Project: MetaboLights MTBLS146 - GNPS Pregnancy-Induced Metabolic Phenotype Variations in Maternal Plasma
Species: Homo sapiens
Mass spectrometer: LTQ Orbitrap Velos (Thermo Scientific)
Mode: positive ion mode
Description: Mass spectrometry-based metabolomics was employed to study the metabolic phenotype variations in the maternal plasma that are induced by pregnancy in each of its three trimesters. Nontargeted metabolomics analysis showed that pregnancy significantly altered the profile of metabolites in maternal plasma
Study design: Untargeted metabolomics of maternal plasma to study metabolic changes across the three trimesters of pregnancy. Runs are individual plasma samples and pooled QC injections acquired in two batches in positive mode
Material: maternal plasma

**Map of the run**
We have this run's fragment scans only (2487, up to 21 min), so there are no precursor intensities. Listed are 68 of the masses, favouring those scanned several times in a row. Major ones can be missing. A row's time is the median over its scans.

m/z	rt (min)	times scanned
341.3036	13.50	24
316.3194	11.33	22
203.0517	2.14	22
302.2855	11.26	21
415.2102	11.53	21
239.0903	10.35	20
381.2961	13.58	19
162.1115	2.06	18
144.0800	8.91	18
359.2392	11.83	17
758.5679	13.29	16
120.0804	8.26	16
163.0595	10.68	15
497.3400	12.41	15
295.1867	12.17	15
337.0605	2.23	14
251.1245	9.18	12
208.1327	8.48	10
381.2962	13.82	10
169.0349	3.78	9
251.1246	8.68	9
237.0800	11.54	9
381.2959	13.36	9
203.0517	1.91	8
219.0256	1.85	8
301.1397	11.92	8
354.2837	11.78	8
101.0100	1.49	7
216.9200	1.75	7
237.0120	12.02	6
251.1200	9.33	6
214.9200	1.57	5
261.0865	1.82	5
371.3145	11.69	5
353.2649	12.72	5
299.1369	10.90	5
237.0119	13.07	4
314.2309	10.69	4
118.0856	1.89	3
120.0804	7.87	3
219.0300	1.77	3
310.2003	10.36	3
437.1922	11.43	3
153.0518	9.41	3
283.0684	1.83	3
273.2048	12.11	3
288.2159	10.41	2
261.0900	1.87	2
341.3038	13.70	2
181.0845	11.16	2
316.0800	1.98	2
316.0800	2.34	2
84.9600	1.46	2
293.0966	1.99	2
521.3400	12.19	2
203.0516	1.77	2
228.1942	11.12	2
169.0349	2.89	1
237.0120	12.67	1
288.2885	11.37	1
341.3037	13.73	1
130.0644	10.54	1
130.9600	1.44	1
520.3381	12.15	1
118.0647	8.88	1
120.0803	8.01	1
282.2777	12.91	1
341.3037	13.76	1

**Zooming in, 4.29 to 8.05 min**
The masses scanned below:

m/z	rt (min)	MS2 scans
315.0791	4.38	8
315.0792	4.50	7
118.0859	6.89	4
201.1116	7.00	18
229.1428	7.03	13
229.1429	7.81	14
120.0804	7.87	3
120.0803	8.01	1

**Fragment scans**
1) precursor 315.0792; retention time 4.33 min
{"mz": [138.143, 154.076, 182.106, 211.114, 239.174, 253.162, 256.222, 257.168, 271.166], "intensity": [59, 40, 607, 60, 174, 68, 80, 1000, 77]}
Tentative composition C10H16N2NaO8+. This scan alone may not settle the call. Some main peaks are unassigned, so the spectrum may be mixed.

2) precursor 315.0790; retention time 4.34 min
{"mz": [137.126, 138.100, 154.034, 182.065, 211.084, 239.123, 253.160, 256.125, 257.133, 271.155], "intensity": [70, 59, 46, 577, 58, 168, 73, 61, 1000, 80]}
Tentative composition C10H16N2NaO8+. This scan alone may not settle the call. Some main peaks are unassigned, so the spectrum may be mixed.

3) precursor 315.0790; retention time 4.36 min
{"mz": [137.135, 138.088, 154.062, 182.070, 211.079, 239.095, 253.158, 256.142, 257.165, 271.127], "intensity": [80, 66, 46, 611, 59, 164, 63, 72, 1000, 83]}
Tentative composition C10H16N2NaO8+. This scan alone may not settle the call. Some main peaks are unassigned, so the spectrum may be mixed.

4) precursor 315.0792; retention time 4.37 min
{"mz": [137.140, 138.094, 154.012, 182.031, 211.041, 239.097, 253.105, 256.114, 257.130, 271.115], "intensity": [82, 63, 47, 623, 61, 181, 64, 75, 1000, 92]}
Tentative composition C10H16N2NaO8+. This scan alone may not settle the call. Some main peaks are unassigned, so the spectrum may be mixed.

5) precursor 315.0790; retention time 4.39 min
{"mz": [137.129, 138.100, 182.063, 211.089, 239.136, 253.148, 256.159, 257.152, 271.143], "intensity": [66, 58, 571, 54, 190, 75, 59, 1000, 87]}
Tentative composition C10H16N2NaO8+. This scan alone may not settle the call. Some main peaks are unassigned, so the spectrum may be mixed.

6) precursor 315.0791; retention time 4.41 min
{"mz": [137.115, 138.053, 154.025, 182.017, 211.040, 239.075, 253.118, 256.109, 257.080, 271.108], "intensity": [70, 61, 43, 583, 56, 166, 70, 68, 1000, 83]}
Tentative composition C10H16N2NaO8+. This scan alone may not settle the call. Some main peaks are unassigned, so the spectrum may be mixed.

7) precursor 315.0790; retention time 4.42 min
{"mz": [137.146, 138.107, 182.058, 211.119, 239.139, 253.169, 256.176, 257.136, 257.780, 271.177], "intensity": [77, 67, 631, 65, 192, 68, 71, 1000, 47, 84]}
The ion is C10H16N2NaO8+. This scan alone may not settle the call. Some main peaks are unassigned, so the spectrum may be mixed.

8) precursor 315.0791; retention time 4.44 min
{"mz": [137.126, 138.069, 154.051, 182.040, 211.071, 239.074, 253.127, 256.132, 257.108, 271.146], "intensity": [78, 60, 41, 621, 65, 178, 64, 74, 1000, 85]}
Tentative composition C10H16N2NaO8+. This scan alone may not settle the call. Some main peaks are unassigned, so the spectrum may be mixed.

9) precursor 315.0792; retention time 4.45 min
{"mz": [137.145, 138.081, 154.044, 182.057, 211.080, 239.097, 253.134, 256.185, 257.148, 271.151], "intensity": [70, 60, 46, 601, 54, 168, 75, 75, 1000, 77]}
Tentative composition C10H16N2NaO8+. This scan alone may not settle the call. Some main peaks are unassigned, so the spectrum may be mixed.

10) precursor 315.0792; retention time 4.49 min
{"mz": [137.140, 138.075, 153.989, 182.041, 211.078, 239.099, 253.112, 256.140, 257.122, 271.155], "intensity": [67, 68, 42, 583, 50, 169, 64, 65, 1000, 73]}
Tentative composition C10H16N2NaO8+. This scan alone may not settle the call. Some main peaks are unassigned, so the spectrum may be mixed.

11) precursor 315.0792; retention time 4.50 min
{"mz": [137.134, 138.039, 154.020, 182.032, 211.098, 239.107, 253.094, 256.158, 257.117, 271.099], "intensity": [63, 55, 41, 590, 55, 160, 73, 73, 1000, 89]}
Tentative composition C10H16N2NaO8+. This scan alone may not settle the call. Some main peaks are unassigned, so the spectrum may be mixed.

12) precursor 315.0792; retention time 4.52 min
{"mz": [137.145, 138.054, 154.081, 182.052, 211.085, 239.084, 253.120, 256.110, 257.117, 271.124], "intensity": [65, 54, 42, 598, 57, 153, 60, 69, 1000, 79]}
Tentative composition C10H16N2NaO8+. This scan alone may not settle the call. Some main peaks are unassigned, so the spectrum may be mixed.

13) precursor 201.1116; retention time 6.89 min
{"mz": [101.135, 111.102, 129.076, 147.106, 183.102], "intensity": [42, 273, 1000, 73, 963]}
Tentative composition C10H17O4+. This scan alone may not settle the call.

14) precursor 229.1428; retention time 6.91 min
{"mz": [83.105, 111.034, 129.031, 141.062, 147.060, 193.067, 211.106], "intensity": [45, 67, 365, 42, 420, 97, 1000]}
The ion is C12H21O4+. This scan alone may not settle the call. Some main peaks are unassigned, so the spectrum may be mixed.

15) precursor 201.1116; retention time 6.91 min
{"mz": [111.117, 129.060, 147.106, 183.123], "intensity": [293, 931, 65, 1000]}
Tentative composition C10H17O4+. This scan alone may not settle the call. Some main peaks are unassigned, so the spectrum may be mixed.

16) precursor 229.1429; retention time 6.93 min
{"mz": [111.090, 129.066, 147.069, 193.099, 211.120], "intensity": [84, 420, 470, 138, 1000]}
Tentative composition C12H21O4+. This scan alone may not settle the call. Some main peaks are unassigned, so the spectrum may be mixed.

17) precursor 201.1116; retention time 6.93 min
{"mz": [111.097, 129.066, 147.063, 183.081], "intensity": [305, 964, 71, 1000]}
Tentative composition C10H17O4+. This scan alone may not settle the call. Some main peaks are unassigned, so the spectrum may be mixed.

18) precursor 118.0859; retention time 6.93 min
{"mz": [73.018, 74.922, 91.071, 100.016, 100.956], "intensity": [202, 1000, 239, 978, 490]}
Tentative composition C5H12NO2+. This scan alone may not settle the call. Some main peaks are unassigned, so the spectrum may be mixed.

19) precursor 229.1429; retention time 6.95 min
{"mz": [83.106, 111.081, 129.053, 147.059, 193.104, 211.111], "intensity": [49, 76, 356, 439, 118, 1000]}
The ion is C12H21O4+. This scan alone may not settle the call. Some main peaks are unassigned, so the spectrum may be mixed.

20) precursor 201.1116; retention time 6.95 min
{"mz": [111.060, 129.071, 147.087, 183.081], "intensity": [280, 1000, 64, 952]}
Tentative composition C10H17O4+. This scan alone may not settle the call. Some main peaks are unassigned, so the spectrum may be mixed.

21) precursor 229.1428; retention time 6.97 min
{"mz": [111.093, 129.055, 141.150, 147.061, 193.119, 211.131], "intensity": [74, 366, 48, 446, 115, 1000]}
Tentative composition C12H21O4+. This scan alone may not settle the call.

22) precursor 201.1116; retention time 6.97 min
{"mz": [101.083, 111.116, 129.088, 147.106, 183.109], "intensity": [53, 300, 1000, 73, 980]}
Tentative composition C10H17O4+. This scan alone may not settle the call. Some main peaks are unassigned, so the spectrum may be mixed.

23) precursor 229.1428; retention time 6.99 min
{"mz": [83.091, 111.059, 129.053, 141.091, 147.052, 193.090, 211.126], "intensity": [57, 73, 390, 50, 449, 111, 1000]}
Tentative composition C12H21O4+. This scan alone may not settle the call. Some main peaks are unassigned, so the spectrum may be mixed.

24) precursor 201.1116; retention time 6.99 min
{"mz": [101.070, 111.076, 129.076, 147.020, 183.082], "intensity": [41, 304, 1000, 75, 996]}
Tentative composition C10H17O4+. This scan alone may not settle the call. Some main peaks are unassigned, so the spectrum may be mixed.

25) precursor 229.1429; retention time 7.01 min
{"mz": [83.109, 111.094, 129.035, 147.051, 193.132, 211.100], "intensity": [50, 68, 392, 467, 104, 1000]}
Tentative composition C12H21O4+. This scan alone may not settle the call. Some main peaks are unassigned, so the spectrum may be mixed.

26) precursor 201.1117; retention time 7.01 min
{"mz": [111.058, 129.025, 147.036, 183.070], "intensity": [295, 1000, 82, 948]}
Tentative composition C10H17O4+. This scan alone may not settle the call. Some main peaks are unassigned, so the spectrum may be mixed.

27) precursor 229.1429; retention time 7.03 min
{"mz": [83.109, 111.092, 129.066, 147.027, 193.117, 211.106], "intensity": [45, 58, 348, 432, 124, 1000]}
Tentative composition C12H21O4+. This scan alone may not settle the call. Some main peaks are unassigned, so the spectrum may be mixed.

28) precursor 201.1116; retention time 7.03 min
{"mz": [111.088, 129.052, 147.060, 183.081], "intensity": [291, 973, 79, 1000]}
Tentative composition C10H17O4+. This scan alone may not settle the call. Some main peaks are unassigned, so the spectrum may be mixed.

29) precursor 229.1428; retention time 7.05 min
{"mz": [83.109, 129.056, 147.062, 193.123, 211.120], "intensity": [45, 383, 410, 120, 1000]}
The ion is C12H21O4+. This scan alone may not settle the call. Some main peaks are unassigned, so the spectrum may be mixed.

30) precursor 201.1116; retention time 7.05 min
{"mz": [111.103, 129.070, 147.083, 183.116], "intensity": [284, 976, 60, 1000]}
Tentative composition C10H17O4+. This scan alone may not settle the call.

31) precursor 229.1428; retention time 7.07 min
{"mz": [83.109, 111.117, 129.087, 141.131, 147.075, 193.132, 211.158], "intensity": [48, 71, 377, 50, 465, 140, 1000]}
Tentative composition C12H21O4+. This scan alone may not settle the call. Some main peaks are unassigned, so the spectrum may be mixed.

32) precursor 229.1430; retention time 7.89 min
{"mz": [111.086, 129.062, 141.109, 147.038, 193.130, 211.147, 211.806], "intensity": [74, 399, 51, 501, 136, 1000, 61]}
Tentative composition C12H21O4+. This scan alone may not settle the call. Some main peaks are unassigned, so the spectrum may be mixed.

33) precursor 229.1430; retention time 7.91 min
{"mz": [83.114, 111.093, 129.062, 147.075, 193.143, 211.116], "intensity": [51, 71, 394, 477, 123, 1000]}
Tentative composition C12H21O4+. This scan alone may not settle the call. Some main peaks are unassigned, so the spectrum may be mixed.

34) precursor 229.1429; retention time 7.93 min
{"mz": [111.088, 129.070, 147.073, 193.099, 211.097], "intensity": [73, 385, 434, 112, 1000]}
Tentative composition C12H21O4+. This scan alone may not settle the call. Some main peaks are unassigned, so the spectrum may be mixed.

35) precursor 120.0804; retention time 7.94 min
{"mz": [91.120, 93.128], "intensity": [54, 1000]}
Tentative composition C8H10N+. This scan alone may not settle the call. Some main peaks are unassigned, so the spectrum may be mixed.

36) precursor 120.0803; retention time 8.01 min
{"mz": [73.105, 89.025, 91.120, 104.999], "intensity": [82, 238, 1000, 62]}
Tentative composition C8H10N+. This scan alone may not settle the call. Some main peaks are unassigned, so the spectrum may be mixed.

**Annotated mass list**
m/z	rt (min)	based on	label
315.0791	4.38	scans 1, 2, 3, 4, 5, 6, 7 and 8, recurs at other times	tentatively C10H16N2NaO8+ (the spectrum may be mixed) (perhaps background, or a peak's tail)
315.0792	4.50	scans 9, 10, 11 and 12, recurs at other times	tentatively C10H16N2NaO8+ (the spectrum may be mixed) (perhaps background, or a peak's tail)
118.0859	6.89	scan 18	tentatively C5H12NO2+ (the spectrum may be mixed)
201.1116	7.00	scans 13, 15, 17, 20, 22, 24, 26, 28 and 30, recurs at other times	tentatively C10H17O4+ (perhaps background, or a peak's tail)
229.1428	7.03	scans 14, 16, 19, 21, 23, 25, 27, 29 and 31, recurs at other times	probably C12H21O4+ (the spectrum may be mixed) (perhaps background, or a peak's tail)
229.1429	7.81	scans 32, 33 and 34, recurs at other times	tentatively C12H21O4+ (the spectrum may be mixed) (perhaps background, or a peak's tail)
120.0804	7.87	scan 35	tentatively C8H10N+ (the spectrum may be mixed)
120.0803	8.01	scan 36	tentatively C8H10N+ (the spectrum may be mixed)